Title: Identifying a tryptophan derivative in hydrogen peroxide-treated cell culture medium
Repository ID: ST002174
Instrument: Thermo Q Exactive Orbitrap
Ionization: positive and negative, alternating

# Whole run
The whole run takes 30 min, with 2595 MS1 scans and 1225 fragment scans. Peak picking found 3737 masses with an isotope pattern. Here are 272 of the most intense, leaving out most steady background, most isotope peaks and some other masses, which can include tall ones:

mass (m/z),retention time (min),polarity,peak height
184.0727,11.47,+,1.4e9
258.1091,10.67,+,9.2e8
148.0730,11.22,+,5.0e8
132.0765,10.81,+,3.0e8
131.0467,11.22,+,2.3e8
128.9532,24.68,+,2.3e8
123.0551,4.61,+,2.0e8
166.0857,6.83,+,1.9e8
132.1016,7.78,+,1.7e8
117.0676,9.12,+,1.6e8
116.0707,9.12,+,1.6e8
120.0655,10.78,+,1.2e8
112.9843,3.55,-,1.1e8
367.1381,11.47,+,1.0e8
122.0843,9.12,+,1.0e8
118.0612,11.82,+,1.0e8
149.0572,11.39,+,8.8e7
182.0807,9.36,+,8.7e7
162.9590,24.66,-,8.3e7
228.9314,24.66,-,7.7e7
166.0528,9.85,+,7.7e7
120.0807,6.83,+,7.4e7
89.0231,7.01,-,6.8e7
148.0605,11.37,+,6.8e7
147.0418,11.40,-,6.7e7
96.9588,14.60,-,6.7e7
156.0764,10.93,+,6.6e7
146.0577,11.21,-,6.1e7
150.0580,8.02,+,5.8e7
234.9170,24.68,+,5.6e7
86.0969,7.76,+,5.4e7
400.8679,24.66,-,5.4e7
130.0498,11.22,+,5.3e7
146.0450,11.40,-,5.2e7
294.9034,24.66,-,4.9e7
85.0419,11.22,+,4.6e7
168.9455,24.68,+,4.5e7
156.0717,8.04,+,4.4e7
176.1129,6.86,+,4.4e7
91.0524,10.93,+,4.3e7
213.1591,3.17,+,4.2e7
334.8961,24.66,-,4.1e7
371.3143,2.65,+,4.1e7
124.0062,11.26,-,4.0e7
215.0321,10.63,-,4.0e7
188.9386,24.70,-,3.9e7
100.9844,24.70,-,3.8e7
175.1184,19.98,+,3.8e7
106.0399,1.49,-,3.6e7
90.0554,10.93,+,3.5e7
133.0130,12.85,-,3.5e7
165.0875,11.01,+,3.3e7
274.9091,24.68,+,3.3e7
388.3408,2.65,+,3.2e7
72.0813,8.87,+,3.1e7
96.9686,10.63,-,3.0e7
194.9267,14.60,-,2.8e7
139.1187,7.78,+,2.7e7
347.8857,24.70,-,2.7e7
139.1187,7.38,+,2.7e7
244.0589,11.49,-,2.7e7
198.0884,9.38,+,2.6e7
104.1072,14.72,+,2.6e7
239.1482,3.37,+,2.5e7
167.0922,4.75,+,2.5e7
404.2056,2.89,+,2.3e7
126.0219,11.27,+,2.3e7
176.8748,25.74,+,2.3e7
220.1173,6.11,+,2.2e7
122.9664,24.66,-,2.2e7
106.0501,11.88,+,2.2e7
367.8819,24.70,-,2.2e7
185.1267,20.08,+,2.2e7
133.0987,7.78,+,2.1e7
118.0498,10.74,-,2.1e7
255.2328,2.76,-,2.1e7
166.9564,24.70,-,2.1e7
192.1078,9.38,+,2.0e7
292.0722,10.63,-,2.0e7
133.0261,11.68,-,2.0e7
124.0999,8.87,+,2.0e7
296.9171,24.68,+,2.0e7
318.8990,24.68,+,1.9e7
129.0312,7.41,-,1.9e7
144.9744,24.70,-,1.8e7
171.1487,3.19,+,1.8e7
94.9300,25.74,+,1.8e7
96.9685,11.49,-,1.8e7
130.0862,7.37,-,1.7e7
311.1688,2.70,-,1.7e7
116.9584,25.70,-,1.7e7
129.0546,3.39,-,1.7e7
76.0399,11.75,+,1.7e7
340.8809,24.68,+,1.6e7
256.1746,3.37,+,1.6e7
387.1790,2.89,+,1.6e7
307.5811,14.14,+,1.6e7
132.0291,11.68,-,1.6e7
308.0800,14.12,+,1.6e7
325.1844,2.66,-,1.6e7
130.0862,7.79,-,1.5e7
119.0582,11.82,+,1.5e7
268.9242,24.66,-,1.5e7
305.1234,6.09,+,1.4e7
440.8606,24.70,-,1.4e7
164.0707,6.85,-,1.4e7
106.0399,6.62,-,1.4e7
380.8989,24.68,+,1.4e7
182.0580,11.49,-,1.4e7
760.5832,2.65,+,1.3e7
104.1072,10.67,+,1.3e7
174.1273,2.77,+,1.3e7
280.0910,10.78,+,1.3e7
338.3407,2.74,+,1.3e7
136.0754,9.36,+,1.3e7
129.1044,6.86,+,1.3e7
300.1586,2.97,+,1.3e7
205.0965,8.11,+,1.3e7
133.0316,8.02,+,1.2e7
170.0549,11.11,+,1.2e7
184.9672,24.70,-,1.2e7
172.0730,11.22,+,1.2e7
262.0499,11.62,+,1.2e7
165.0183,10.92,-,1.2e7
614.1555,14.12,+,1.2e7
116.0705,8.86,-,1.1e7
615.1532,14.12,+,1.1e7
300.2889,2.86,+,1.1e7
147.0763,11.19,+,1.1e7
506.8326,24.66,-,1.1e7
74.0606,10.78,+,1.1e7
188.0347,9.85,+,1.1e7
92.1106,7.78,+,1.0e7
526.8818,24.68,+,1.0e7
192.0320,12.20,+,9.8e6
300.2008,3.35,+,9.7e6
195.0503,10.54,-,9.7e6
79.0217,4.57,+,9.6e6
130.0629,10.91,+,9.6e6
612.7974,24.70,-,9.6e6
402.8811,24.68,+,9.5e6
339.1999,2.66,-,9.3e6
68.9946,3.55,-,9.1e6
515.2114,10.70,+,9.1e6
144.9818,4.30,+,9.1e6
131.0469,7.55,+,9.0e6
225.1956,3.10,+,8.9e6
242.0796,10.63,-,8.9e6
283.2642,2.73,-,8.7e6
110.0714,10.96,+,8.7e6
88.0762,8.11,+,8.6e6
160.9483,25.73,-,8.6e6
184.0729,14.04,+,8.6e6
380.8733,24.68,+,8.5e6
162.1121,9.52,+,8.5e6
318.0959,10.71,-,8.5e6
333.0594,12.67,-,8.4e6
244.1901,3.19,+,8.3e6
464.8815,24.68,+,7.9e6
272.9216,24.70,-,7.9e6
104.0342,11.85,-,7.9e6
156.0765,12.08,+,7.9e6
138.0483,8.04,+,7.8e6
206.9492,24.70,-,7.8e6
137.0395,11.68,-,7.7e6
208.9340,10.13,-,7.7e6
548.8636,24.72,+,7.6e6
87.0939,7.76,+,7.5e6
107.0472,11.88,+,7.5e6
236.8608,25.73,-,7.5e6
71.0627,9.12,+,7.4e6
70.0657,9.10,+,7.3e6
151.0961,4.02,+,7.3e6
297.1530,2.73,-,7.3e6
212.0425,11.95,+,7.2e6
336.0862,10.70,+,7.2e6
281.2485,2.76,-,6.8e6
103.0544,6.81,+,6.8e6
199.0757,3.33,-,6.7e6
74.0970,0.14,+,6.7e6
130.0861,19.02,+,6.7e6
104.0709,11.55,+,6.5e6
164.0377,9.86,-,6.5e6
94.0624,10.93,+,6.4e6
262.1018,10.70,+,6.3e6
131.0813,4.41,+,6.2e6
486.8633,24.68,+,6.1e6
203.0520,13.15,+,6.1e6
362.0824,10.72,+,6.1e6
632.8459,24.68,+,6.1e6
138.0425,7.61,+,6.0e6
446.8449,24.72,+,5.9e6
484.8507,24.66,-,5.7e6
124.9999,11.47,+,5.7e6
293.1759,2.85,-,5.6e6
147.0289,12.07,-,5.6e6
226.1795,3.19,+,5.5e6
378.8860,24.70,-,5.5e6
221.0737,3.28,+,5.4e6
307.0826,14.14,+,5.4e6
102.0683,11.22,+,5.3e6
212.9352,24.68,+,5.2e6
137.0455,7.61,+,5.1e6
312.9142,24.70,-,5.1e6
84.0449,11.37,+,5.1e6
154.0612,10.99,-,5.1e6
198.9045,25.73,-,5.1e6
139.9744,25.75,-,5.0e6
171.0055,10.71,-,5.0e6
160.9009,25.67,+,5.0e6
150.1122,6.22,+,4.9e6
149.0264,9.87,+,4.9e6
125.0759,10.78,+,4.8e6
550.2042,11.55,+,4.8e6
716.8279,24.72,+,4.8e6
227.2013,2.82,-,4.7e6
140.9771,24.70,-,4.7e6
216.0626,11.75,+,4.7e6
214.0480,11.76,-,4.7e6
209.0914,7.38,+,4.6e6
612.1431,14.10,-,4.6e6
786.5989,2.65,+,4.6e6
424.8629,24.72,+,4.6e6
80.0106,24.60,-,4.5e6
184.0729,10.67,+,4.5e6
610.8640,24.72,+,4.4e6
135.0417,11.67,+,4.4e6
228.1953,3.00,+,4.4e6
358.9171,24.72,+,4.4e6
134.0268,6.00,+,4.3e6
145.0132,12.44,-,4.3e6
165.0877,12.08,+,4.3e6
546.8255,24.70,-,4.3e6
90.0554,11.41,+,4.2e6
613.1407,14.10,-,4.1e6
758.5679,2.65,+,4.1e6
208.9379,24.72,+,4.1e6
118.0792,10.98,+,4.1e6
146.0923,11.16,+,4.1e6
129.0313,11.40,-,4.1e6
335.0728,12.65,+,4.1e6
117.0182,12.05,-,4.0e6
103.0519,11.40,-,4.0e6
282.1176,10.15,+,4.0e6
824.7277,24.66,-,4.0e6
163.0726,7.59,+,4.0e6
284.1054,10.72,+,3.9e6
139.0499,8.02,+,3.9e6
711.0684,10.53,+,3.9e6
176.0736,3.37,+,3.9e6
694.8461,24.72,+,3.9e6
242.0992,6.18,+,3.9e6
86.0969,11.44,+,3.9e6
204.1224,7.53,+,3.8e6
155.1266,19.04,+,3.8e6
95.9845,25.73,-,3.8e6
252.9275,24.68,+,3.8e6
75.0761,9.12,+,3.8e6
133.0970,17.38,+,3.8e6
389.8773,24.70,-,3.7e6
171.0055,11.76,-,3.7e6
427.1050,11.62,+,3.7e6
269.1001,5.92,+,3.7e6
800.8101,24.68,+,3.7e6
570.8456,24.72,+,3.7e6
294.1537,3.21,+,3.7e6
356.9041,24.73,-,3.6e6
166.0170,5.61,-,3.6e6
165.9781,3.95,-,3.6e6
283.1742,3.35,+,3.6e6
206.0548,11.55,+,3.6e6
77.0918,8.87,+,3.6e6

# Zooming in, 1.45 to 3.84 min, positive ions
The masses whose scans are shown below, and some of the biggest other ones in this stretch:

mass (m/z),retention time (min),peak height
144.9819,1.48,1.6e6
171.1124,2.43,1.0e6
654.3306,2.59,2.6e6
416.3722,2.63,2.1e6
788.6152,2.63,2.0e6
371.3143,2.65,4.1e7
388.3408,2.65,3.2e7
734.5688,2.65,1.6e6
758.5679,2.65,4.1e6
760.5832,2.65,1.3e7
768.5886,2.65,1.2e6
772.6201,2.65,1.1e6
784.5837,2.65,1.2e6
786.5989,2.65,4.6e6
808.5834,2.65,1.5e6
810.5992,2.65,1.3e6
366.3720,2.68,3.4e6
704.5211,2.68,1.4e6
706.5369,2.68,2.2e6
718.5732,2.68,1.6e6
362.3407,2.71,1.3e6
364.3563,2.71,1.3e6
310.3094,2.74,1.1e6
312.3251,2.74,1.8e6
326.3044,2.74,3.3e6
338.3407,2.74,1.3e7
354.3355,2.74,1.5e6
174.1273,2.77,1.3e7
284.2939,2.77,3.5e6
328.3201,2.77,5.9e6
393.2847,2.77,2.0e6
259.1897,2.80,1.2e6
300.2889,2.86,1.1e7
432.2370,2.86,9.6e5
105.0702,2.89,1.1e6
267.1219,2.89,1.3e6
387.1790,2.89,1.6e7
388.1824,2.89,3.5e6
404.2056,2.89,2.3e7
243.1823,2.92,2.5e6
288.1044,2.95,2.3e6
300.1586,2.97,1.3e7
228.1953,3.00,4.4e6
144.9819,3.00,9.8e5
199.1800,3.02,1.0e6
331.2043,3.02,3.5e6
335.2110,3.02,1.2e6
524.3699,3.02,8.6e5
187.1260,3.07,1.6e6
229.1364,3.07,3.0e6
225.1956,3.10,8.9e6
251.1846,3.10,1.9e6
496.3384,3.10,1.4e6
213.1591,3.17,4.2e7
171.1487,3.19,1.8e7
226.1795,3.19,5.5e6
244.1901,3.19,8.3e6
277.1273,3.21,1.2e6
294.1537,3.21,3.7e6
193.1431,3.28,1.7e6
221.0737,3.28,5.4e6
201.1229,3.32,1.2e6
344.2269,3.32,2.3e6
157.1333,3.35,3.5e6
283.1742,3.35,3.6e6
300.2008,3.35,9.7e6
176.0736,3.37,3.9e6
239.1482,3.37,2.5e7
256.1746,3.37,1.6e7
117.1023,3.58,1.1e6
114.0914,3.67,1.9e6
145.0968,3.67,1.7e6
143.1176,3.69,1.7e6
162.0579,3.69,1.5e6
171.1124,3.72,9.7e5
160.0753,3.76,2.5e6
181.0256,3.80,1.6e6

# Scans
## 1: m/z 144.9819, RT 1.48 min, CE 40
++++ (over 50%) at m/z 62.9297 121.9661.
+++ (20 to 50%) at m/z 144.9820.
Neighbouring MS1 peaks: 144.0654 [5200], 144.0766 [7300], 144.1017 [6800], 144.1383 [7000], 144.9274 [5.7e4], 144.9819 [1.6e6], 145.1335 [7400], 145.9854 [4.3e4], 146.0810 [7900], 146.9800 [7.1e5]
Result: Likely inorganic or metal-containing ion. (p = 0.80)

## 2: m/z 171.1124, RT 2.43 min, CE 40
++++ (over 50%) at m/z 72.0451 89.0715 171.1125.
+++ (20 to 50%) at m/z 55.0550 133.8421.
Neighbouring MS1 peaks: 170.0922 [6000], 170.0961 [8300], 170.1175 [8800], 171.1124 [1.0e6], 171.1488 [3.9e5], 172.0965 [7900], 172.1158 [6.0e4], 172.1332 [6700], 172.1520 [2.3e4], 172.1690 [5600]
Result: Ion formula C8H15N2O2+; adduct and structure open. (p = 0.98).
Ranked candidates for C8H14N2O2 [M+H]+: 2-methyl-5-propan-2-yl-2,5-dihydropyrazine-3,6-diol, CC1N=C(O)C(C(C)C)N=C1O: 0.22; 2-cyclopropyl-N-[(4S)-1,2-oxazolidin-4-yl]acetamide, O=C(CC1CC1)NC1CNOC1: 0.03; other: 0.75
Fragment ions: 55.0550 C4H7+; 72.0451 C3H6NO+; 89.0715 C3H9N2O+; 171.1125 precursor

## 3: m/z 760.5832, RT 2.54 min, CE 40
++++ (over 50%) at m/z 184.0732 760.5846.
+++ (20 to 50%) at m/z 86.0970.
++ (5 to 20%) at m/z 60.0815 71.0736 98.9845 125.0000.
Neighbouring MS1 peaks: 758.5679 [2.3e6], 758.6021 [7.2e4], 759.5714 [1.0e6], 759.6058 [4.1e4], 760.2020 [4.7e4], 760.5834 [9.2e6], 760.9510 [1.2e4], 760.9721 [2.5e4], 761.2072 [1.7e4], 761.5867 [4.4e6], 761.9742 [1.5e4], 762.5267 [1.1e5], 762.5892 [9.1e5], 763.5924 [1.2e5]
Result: Level 3: PC 34:1 | C42H82NO8P | [M+H]+.
Fragment ions: 60.0815 C3H10N+; 86.0970 C5H12N+; 98.9845 H4O4P+; 125.0000 C2H6O4P+; 184.0732 C5H15NO4P+; 760.5846 precursor

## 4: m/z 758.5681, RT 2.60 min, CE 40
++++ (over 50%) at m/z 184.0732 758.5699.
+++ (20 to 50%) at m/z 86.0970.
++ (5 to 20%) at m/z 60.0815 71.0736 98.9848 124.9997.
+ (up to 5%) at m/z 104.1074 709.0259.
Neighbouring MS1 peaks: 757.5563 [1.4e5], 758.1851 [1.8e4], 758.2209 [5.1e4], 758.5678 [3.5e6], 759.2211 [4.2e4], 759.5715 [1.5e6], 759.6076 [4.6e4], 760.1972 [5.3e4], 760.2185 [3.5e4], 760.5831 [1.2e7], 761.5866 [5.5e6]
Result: [M+H]+ of PC 34:2, C42H80NO8P (rule-based lipid annotation). Only the total of carbons and double bonds is known.
Fragment ions: 60.0815 C3H10N+; 86.0970 C5H12N+; 98.9848 H4O4P+; 104.1074 C5H14NO+; 124.9997 C2H6O4P+; 184.0732 C5H15NO4P+; 758.5699 precursor

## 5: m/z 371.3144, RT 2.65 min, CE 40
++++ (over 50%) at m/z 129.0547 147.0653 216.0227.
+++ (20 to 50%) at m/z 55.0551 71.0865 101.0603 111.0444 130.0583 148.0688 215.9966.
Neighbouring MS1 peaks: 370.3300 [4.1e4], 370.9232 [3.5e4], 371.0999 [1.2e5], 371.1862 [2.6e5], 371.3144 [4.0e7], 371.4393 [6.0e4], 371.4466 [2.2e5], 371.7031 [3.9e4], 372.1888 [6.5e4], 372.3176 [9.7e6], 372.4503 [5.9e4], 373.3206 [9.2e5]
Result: Ion formula C22H43O4+; adduct and structure open. (p = 0.99).
Fragment ions: 55.0551 C4H7+; 71.0865 C5H11+; 101.0603 C5H9O2+; 111.0444 C6H7O2+; 129.0547 C6H9O3+; 147.0653 C6H11O4+

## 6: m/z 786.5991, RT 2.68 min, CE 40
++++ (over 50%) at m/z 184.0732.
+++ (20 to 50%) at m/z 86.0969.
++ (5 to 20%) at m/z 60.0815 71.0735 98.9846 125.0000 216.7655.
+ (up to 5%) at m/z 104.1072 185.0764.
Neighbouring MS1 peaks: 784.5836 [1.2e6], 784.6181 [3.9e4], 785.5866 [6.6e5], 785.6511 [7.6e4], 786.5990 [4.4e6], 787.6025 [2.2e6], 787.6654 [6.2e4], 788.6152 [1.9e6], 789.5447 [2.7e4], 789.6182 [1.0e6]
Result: Fragments are those of a phosphatidylcholine. Mass fits PC 36:2, C44H84NO8P, as [M+H]+.
Fragment ions: 60.0815 C3H10N+; 86.0969 C5H12N+; 98.9846 H4O4P+; 104.1072 C5H14NO+; 125.0000 C2H6O4P+; 184.0732 C5H15NO4P+

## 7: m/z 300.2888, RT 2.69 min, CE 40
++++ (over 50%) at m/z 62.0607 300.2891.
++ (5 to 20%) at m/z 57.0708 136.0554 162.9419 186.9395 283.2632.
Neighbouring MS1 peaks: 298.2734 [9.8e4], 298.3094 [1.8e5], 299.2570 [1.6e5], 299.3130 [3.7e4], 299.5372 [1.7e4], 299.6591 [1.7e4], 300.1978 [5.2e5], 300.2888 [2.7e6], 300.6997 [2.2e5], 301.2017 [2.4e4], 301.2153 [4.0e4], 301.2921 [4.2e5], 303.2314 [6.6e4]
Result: Level 3: NAE 16:0 | C18H37NO2 | [M+H]+. The spectrum gives chain length, not branching or attachment site.
Fragment ions: 57.0708 C4H9+; 62.0607 C2H8NO+; 283.2632 C18H35O2+; 300.2891 precursor

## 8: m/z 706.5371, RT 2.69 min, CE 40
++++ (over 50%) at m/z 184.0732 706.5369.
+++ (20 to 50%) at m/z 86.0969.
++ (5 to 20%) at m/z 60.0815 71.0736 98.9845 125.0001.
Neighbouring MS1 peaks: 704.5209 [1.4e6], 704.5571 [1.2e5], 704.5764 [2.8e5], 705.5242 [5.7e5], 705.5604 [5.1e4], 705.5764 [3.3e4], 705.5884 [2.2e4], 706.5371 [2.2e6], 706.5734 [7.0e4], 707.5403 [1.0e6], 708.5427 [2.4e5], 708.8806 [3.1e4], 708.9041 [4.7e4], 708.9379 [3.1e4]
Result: phosphatidylcholine; PC 30:0; C38H76NO8P; [M+H]+.
Fragment ions: 60.0815 C3H10N+; 86.0969 C5H12N+; 98.9845 H4O4P+; 125.0001 C2H6O4P+; 184.0732 C5H15NO4P+; 706.5369 precursor

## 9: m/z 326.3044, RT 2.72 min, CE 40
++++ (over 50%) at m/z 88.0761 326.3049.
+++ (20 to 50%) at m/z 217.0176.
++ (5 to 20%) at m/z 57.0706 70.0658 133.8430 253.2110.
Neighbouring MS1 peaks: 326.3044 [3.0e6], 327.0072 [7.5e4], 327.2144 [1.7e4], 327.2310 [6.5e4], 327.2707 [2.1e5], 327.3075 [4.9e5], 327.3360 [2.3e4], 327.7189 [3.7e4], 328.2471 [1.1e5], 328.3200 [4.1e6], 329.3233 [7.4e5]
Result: Ion formula C20H40NO2+; adduct and structure open. (p = 1.00).
Ranked candidates for C20H39NO2 [M+H]+: 1-morpholin-4-ylhexadecan-1-one, CCCCCCCCCCCCCCCC(=O)N1CCOCC1: 0.14; other: 0.86
Fragment ions: 57.0706 C4H9+; 70.0658 C4H8N+; 88.0761 C4H10NO+; 326.3049 precursor

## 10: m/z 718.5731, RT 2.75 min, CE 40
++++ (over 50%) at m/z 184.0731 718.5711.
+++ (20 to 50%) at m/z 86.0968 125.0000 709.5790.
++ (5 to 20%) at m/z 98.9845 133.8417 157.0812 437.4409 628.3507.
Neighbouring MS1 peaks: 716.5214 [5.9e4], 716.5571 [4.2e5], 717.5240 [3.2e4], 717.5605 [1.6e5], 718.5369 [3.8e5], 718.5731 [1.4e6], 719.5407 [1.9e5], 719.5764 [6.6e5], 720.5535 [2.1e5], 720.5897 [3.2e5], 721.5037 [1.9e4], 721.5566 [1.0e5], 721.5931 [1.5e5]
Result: Level 3: PC O-32:1 | C40H80NO7P | [M+H]+.
Fragment ions: 86.0968 C5H12N+; 98.9845 H4O4P+; 125.0000 C2H6O4P+; 184.0731 C5H15NO4P+; 718.5711 precursor

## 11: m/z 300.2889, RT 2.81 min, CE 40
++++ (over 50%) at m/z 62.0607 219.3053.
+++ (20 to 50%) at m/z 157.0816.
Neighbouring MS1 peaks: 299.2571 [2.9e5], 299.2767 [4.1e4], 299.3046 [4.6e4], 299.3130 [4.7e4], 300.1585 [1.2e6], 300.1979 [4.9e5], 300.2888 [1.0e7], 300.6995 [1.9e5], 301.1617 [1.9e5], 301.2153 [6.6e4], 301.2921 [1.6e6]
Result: Tentative composition C18H38NO2+. A better scan would help confirm this. Some main peaks are unassigned, so the spectrum may be mixed.

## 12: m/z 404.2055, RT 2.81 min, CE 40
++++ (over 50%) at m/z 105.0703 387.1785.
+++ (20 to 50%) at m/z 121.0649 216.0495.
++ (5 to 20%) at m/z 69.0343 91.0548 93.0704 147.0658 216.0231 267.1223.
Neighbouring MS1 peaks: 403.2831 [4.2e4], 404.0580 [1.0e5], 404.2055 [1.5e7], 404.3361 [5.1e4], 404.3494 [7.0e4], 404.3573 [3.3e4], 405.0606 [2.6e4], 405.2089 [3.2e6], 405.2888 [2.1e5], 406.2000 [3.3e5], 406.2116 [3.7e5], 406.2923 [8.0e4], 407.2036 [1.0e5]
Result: Likely formula C22H26O6 ([M+NH4]+, ion C22H30NO6+). (p = 0.95).
Ranked candidates for C22H26O6 [M+NH4]+: Cc1ccc(C2OC3COC(c4ccc(C)cc4)OC3C(C(O)CO)O2)cc1: 0.47; Cc1cccc(C2OC3COC(c4cccc(C)c4)OC3C(C(O)CO)O2)c1: 0.06; Cc1ccccc1C1OC2COC(c3ccccc3C)OC2C(C(O)CO)O1: 0.05; Cc1ccc(C2OCC(C3OC(c4ccc(C)cc4)OC3C(O)CO)O2)cc1: 0.04; other: 0.38
Fragment ions: 69.0343 C4H5O+; 91.0548 C7H7+; 93.0704 C7H9+; 105.0703 C8H9+; 121.0649 C8H9O+; 147.0658 C6H11O4+

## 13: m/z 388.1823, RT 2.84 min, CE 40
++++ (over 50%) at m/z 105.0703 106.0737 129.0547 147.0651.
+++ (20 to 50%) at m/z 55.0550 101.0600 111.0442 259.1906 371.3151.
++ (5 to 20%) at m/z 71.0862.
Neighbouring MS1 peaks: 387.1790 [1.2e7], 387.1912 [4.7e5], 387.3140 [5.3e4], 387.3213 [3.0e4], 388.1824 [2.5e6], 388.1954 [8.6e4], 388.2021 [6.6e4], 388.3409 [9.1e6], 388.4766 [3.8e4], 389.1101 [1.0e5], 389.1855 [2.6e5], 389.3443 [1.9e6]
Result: Likely formula C22H26O6 ([M+H]+, ion C22H27O6+). What was isolated is the M+1 isotope of that ion. (p = 0.86) The spectrum may be mixed.

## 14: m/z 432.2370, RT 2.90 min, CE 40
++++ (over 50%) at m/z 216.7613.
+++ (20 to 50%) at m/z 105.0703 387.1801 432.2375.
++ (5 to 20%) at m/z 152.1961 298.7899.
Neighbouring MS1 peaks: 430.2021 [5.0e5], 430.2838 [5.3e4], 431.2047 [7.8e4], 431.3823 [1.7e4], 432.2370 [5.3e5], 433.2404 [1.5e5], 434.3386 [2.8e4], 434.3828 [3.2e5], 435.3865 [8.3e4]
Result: Mass differences fit C2H7N to 387.1801. No confident formula. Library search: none.

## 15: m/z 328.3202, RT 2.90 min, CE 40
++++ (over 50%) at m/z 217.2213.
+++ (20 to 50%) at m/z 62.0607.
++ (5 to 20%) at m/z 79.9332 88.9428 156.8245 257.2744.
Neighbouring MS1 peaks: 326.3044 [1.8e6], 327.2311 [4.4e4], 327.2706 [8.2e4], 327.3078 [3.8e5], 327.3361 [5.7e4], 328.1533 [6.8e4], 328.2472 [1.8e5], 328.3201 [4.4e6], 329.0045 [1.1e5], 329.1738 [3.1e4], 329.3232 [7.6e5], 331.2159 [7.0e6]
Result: Tentative composition C20H42NO2+. Some main peaks are unassigned, so the spectrum may be mixed.

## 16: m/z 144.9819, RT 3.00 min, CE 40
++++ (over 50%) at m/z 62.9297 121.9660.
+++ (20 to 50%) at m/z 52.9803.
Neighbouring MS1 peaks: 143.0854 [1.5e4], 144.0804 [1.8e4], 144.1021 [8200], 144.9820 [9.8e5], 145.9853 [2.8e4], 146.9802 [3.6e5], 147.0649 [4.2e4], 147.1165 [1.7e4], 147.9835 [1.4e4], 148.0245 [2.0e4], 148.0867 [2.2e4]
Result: Likely inorganic or metal-containing ion. A better scan would help confirm this. (p = 0.78)

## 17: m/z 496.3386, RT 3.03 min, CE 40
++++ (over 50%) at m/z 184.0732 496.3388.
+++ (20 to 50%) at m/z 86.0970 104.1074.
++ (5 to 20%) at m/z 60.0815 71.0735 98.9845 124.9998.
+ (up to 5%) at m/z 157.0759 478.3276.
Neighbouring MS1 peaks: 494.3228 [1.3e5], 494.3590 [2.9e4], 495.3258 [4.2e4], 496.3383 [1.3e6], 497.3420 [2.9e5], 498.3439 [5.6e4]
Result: [M+H]+ of LPC 16:0, C24H50NO7P (rule-based lipid annotation).
Fragment ions: 60.0815 C3H10N+; 86.0970 C5H12N+; 98.9845 H4O4P+; 104.1074 C5H14NO+; 124.9998 C2H6O4P+; 184.0732 C5H15NO4P+; 496.3388 precursor

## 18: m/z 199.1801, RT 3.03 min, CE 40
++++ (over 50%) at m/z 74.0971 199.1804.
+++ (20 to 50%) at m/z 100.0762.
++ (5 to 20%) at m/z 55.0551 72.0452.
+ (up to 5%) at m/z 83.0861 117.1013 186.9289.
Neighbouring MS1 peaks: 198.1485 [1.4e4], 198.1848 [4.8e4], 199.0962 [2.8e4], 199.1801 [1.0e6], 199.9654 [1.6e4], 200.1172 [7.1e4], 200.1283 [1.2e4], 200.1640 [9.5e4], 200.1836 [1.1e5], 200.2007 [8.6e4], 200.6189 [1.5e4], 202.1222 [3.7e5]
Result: Likely formula C11H22N2O ([M+H]+, ion C11H23N2O+). (p = 0.96).
Ranked candidates for C11H22N2O [M+H]+: 3-cyclohexyl-1,1-diethylurea, CCN(CC)C(=O)NC1CCCCC1: 0.20; other: 0.80
Fragment ions: 55.0551 C4H7+; 72.0452 C3H6NO+; 74.0971 C4H12N+; 83.0861 C6H11+; 100.0762 C5H10NO+; 199.1804 precursor

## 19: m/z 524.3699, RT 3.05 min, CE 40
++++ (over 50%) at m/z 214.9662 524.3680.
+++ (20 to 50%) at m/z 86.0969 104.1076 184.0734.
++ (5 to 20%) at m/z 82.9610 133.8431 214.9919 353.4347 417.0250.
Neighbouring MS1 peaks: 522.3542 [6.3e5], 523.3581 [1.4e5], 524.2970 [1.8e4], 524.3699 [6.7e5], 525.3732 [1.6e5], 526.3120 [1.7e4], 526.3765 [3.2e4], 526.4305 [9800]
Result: [M+H]+ of LPC 18:0, C26H54NO7P (rule-based lipid annotation).
Fragment ions: 86.0969 C5H12N+; 104.1076 C5H14NO+; 184.0734 C5H15NO4P+; 524.3680 precursor

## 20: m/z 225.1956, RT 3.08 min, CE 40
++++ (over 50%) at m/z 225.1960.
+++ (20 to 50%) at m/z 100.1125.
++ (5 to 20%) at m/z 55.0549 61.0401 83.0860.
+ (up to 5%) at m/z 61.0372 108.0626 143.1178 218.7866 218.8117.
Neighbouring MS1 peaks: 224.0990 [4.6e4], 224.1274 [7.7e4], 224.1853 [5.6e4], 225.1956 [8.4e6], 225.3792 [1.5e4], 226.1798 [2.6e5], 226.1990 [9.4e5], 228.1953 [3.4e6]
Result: Best structure, with high confidence: Dicyclohexylurea, O=C(NC1CCCCC1)NC1CCCCC1 (C13H24N2O, [M+H]+). (p = 0.94).
Ranked candidates for C13H24N2O [M+H]+: Dicyclohexylurea, O=C(NC1CCCCC1)NC1CCCCC1: 0.94; other: 0.06
Fragment ions: 55.0549 C4H7+; 83.0860 C6H11+ (*C1CCCCC1); 100.1125 C6H14N+ (*NC1CCCCC1); 143.1178 C7H15N2O+ (*NC(=O)NC1CCCCC1); 225.1960 precursor

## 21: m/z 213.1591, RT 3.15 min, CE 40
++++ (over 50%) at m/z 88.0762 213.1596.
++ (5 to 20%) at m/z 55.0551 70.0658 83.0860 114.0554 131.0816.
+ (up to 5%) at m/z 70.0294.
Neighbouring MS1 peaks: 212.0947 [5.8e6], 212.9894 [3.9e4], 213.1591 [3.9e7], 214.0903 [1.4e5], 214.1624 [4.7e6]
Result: Ion formula C11H21N2O2+; adduct and structure open. (p = 1.00). Likely class: Oxazinanes.
Fragment ions: 55.0551 C4H7+; 70.0658 C4H8N+; 83.0860 C6H11+; 88.0762 C4H10NO+; 114.0554 C5H8NO2+; 131.0816 C5H11N2O2+; 213.1596 precursor

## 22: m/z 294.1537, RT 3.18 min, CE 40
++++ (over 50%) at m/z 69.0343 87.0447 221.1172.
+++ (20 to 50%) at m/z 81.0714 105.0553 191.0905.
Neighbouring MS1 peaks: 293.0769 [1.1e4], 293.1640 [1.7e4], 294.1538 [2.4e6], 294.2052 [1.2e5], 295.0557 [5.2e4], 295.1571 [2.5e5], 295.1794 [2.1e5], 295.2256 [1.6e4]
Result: Tentative composition C12H24NO7+. (p = 0.66).
Ranked candidates for C12H20O7 [M+NH4]+: 3R-[3R-(3R-Hydroxybutyryloxy)-butyryloxy)buteric acid, CC(O)CC(=O)OC(C)CC(=O)OC(C)CC(=O)O: 0.16; other: 0.84
Fragment ions: 69.0343 C4H5O+; 87.0447 C4H7O2+; 105.0553 C4H9O3+

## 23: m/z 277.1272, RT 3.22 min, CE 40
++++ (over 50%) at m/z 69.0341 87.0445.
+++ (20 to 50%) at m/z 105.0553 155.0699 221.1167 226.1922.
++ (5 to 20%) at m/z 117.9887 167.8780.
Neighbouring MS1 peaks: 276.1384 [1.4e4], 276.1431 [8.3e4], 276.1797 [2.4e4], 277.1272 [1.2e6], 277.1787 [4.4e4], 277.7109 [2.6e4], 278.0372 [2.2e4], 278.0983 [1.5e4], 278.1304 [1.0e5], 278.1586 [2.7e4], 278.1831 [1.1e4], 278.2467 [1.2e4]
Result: [M+H]+ of C12H20O7, probably 3R-[3R-(3R-Hydroxybutyryloxy)-butyryloxy)buteric acid, CC(O)CC(=O)OC(C)CC(=O)OC(C)CC(=O)O. (p = 0.73). Likely class: Carboxylic acids and derivatives.
Ranked candidates for C12H20O7 [M+H]+: 3R-[3R-(3R-Hydroxybutyryloxy)-butyryloxy)buteric acid, CC(O)CC(=O)OC(C)CC(=O)OC(C)CC(=O)O: 0.73; other: 0.27
Fragment ions: 69.0341 C4H5O+; 87.0445 C4H7O2+; 105.0553 C4H9O3+; 155.0699 C8H11O3+

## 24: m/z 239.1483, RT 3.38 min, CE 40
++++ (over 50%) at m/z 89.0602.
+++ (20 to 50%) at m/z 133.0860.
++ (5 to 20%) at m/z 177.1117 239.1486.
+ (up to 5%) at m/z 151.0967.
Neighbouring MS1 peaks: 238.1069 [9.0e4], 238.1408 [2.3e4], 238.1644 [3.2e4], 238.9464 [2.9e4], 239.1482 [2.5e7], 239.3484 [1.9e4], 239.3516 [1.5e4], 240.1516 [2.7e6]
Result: Ion formula C10H23O6+; adduct and structure open. (p = 1.00).
Fragment ions: 89.0602 C4H9O2+; 133.0860 C6H13O3+; 177.1117 C8H17O4+; 239.1486 precursor

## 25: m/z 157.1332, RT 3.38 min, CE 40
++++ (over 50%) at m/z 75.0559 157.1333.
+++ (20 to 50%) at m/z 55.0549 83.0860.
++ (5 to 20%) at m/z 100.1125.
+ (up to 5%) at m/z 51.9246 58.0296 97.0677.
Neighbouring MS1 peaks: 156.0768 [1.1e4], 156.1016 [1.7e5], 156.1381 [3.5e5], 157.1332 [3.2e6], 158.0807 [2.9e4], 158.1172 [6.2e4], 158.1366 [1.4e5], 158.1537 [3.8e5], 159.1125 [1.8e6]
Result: Likely formula C8H16N2O ([M+H]+, ion C8H17N2O+). (p = 0.94).
Ranked candidates for C8H16N2O [M+H]+: 1-cyclohexyl-3-methylurea, CNC(=O)NC1CCCCC1: 0.36; other: 0.64
Fragment ions: 55.0549 C4H7+; 58.0296 C2H4NO+; 75.0559 C2H7N2O+; 83.0860 C6H11+; 100.1125 C6H14N+; 157.1333 precursor

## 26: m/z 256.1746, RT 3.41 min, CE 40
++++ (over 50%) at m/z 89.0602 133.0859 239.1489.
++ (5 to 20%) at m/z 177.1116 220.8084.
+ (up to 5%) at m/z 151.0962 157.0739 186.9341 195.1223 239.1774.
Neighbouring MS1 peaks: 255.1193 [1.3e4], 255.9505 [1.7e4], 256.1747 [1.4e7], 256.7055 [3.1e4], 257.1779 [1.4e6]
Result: Best structure, with high confidence: pentaethylene glycol, OCCOCCOCCOCCOCCO (C10H22O6, [M+NH4]+). (p = 0.90). Likely class: Organooxygen compounds.
Ranked candidates for C10H22O6 [M+NH4]+: pentaethylene glycol, OCCOCCOCCOCCOCCO: 0.90; other: 0.10
Fragment ions: 89.0602 C4H9O2+ (*CCOCCO); 133.0859 C6H13O3+ (*CCOCCOCCO); 239.1489 C10H23O6+

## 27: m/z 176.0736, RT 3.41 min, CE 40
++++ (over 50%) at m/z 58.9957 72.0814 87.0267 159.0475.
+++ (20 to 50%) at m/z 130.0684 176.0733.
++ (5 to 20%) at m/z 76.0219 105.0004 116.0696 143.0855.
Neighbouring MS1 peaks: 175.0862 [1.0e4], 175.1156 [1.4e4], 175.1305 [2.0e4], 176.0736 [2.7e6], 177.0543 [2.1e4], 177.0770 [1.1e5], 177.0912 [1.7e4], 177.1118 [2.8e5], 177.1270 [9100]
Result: Likely formula C7H13NO2S ([M+H]+, ion C7H14NO2S+). (p = 0.97).
Ranked candidates for C7H13NO2S [M+H]+: 2-propyl-1,3-thiazolidine-4-carboxylic acid, CCCC1NC(C(=O)O)CS1: 0.42; 2-propan-2-yl-1,3-thiazolidine-4-carboxylic acid, CC(C)C1NC(C(=O)O)CS1: 0.15; other: 0.43
Fragment ions: 58.9957 C2H3S+; 72.0814 C4H10N+; 76.0219 C2H6NS+; 87.0267 C4H7S+; 105.0004 C3H5O2S+; 130.0684 C6H12NS+; 159.0475 C7H11O2S+; 176.0733 precursor

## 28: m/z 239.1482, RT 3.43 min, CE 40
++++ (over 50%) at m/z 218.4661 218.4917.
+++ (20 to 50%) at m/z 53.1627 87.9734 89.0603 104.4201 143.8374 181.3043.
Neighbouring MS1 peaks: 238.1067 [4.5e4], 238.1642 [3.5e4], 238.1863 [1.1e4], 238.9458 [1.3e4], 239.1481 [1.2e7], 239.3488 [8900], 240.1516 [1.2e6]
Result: Appears at about the same time as scan 26, and the two masses fit one molecule, C10H22O6, as [M+NH4]+ there and [M+H]+ here. The ion is then C10H23O6+.

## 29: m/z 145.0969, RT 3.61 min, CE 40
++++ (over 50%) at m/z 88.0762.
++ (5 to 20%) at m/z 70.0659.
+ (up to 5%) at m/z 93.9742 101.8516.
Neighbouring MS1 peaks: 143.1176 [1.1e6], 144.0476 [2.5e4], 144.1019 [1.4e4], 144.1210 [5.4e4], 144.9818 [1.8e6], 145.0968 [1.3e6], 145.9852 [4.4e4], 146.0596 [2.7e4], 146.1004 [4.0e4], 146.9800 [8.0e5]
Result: Likely formula C6H12N2O2 ([M+H]+, ion C6H13N2O2+). (p = 0.99).
Fragment ions: 70.0659 C4H8N+; 88.0762 C4H10NO+

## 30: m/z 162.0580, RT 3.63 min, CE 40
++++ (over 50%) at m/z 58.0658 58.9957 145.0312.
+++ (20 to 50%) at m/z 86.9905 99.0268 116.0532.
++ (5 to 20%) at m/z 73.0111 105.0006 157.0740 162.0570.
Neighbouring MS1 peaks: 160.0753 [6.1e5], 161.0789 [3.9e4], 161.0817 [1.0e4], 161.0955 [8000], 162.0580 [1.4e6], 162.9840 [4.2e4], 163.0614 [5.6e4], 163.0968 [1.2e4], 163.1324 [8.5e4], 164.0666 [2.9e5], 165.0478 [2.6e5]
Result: Likely formula C6H11NO2S ([M+H]+, ion C6H12NO2S+). (p = 0.97). Likely class: Carboxylic acids and derivatives.
Ranked candidates for C6H11NO2S [M+H]+: CC1(C)NC(C(=O)O)CS1: 0.29; 2-ethyl-1,3-thiazolidine-4-carboxylic acid, CCC1NC(C(=O)O)CS1: 0.24; 6-methylthiomorpholine-3-carboxylic acid, CC1CNC(C(=O)O)CS1: 0.04; other: 0.43
Fragment ions: 58.0658 C3H8N+; 58.9957 C2H3S+; 73.0111 C3H5S+; 86.9905 C3H3OS+; 99.0268 C5H7S+; 105.0006 C3H5O2S+; 116.0532 C5H10NS+; 162.0570 precursor

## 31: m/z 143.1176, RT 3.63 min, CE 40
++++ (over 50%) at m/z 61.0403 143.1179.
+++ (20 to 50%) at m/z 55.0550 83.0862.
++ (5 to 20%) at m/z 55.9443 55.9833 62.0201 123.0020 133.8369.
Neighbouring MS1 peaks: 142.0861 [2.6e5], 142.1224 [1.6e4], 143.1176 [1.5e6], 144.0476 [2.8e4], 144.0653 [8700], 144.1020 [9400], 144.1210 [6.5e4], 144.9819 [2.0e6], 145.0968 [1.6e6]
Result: Likely formula C7H14N2O ([M+H]+, ion C7H15N2O+). (p = 0.91).
Ranked candidates for C7H14N2O [M+H]+: cyclohexylurea, NC(=O)NC1CCCCC1: 0.38; other: 0.62
Fragment ions: 55.0550 C4H7+; 83.0862 C6H11+; 143.1179 precursor

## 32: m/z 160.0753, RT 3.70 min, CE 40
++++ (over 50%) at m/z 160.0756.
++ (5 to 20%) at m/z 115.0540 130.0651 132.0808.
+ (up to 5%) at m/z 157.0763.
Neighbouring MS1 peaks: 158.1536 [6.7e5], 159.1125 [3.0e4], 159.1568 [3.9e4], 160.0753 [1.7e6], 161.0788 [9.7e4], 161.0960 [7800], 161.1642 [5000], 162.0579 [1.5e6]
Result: Likely formula C10H9NO ([M+H]+, ion C10H10NO+). (p = 0.77).
Ranked candidates for C10H11NO2 [M+H-H2O]+: 5-Hydroxytryptophol, OCCc1c[nH]c2ccc(O)cc12: 0.10; other: 0.90
Fragment ions: 115.0540 C9H7+; 130.0651 C9H8N+; 132.0808 C9H10N+; 160.0756 precursor

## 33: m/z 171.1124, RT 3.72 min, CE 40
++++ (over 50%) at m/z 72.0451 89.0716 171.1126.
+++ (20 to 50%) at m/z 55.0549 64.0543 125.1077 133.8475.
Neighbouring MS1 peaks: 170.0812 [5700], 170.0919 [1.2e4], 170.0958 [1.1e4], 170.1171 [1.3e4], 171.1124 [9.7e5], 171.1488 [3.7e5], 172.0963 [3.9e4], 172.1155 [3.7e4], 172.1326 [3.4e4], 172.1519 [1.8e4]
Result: Ion formula C8H15N2O2+; adduct and structure open. (p = 0.99).
Fragment ions: 55.0549 C4H7+; 72.0451 C3H6NO+; 89.0716 C3H9N2O+; 125.1077 C7H13N2+; 171.1126 precursor

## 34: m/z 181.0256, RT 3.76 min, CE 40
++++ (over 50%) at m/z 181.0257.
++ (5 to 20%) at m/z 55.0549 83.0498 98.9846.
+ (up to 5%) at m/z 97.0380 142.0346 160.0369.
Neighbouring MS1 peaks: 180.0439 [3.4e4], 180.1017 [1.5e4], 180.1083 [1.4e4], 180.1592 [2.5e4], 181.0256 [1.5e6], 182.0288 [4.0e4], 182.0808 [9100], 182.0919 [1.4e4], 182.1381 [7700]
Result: Ion formula C5H10O5P+; adduct and structure open. This ion alone may not settle the call. (p = 0.95).
Fragment ions: 55.0549 C4H7+; 83.0498 C5H7O+; 98.9846 H4O4P+; 181.0257 precursor

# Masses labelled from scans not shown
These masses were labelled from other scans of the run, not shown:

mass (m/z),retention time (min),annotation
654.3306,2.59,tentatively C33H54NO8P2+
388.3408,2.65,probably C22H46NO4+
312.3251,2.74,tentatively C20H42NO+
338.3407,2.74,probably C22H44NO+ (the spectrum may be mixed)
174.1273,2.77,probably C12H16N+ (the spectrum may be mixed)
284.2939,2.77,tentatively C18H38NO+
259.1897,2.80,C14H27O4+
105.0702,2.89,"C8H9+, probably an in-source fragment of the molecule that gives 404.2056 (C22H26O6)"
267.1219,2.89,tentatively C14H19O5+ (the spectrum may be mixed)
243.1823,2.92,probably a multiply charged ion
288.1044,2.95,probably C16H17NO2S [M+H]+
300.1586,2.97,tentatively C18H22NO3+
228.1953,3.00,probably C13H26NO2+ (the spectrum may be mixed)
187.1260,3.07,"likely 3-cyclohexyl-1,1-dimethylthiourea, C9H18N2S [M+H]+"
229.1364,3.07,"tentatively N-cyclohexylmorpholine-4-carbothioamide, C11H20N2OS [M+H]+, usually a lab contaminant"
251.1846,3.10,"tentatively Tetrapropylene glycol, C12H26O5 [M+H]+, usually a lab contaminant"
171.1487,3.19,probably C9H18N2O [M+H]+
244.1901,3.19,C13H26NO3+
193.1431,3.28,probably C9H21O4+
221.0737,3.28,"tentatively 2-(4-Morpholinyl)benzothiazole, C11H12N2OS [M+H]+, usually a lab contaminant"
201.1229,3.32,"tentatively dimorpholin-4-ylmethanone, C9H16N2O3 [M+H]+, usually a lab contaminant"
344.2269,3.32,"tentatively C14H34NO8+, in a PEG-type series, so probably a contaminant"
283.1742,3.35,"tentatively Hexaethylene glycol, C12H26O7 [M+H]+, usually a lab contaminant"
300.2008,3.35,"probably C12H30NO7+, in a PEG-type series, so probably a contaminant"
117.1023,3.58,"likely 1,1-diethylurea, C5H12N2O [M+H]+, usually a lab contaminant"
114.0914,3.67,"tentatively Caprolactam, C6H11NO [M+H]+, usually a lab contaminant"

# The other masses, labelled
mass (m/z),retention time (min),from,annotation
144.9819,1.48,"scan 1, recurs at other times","probably an inorganic or metal-containing ion (perhaps background, or a peak's tail)"
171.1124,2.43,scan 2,C8H15N2O2+
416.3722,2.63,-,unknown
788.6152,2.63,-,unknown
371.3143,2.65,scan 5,C22H43O4+
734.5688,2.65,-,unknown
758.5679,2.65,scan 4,"PC 34:2, C42H80NO8P [M+H]+"
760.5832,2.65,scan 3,"PC 34:1, C42H82NO8P [M+H]+"
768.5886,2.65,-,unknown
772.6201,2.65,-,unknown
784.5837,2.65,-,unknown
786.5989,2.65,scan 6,"PC 36:2, C44H84NO8P [M+H]+"
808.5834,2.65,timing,probably [M+Na]+ of the molecule that gives 786.5989 (PC 36:2)
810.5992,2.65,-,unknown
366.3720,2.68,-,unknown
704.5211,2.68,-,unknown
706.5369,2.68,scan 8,"PC 30:0, C38H76NO8P [M+H]+"
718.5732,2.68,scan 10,"PC O-32:1, C40H80NO7P [M+H]+"
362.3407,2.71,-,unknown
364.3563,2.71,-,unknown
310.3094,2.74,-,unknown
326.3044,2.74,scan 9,C20H40NO2+
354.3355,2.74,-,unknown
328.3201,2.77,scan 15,tentatively C20H42NO2+ (the spectrum may be mixed)
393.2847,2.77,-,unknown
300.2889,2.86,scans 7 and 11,"NAE 16:0, C18H37NO2 [M+H]+"
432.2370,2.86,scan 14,unknown
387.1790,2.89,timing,probably [M+H]+ of the molecule that gives 404.2056 (C22H26O6)
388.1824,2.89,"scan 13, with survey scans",probably an isotope peak of 387.1790
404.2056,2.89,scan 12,probably C22H26O6 [M+NH4]+
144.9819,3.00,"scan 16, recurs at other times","probably an inorganic or metal-containing ion (perhaps background, or a peak's tail)"
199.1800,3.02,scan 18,probably C11H22N2O [M+H]+
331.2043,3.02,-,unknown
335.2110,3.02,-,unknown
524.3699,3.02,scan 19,"LPC 18:0, C26H54NO7P [M+H]+"
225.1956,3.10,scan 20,"Dicyclohexylurea, C13H24N2O [M+H]+, usually a lab contaminant"
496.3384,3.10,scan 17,"LPC 16:0, C24H50NO7P [M+H]+"
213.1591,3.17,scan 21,C11H21N2O2+
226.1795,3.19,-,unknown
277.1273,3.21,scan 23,"likely 3R-[3R-(3R-Hydroxybutyryloxy)-butyryloxy)buteric acid, C12H20O7 [M+H]+"
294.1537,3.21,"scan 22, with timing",probably [M+NH4]+ of the molecule that gives 277.1273 (C12H20O7)
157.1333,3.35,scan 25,probably C8H16N2O [M+H]+
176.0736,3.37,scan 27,probably C7H13NO2S [M+H]+
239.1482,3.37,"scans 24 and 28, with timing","probably [M+H]+ of the molecule that gives 256.1746 (pentaethylene glycol), usually a lab contaminant"
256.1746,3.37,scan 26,"pentaethylene glycol, C10H22O6 [M+NH4]+, usually a lab contaminant"
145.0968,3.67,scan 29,probably C6H12N2O2 [M+H]+
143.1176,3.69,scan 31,probably C7H14N2O [M+H]+
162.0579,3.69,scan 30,probably C6H11NO2S [M+H]+
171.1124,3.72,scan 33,C8H15N2O2+
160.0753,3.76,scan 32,probably C10H9NO [M+H]+
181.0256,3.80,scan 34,probably C5H10O5P+

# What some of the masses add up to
- At 2.65 min, 2 masses probably come from one molecule, PC 36:2 (C44H84NO8P): 786.5989 [M+H]+ and 808.5834 [M+Na]+.
- At 2.89 min, 3 masses probably come from one molecule, C22H26O6: 404.2056 [M+NH4]+, 387.1790 [M+H]+ and 105.0702 fragment.
- At 3.21 min, 2 masses probably come from one molecule, likely 3R-[3R-(3R-Hydroxybutyryloxy)-butyryloxy)buteric acid (C12H20O7): 277.1273 [M+H]+ and 294.1537 [M+NH4]+.
- At 3.37 min, 2 masses probably come from one molecule, pentaethylene glycol (C10H22O6), usually a lab contaminant: 256.1746 [M+NH4]+ and 239.1482 [M+H]+.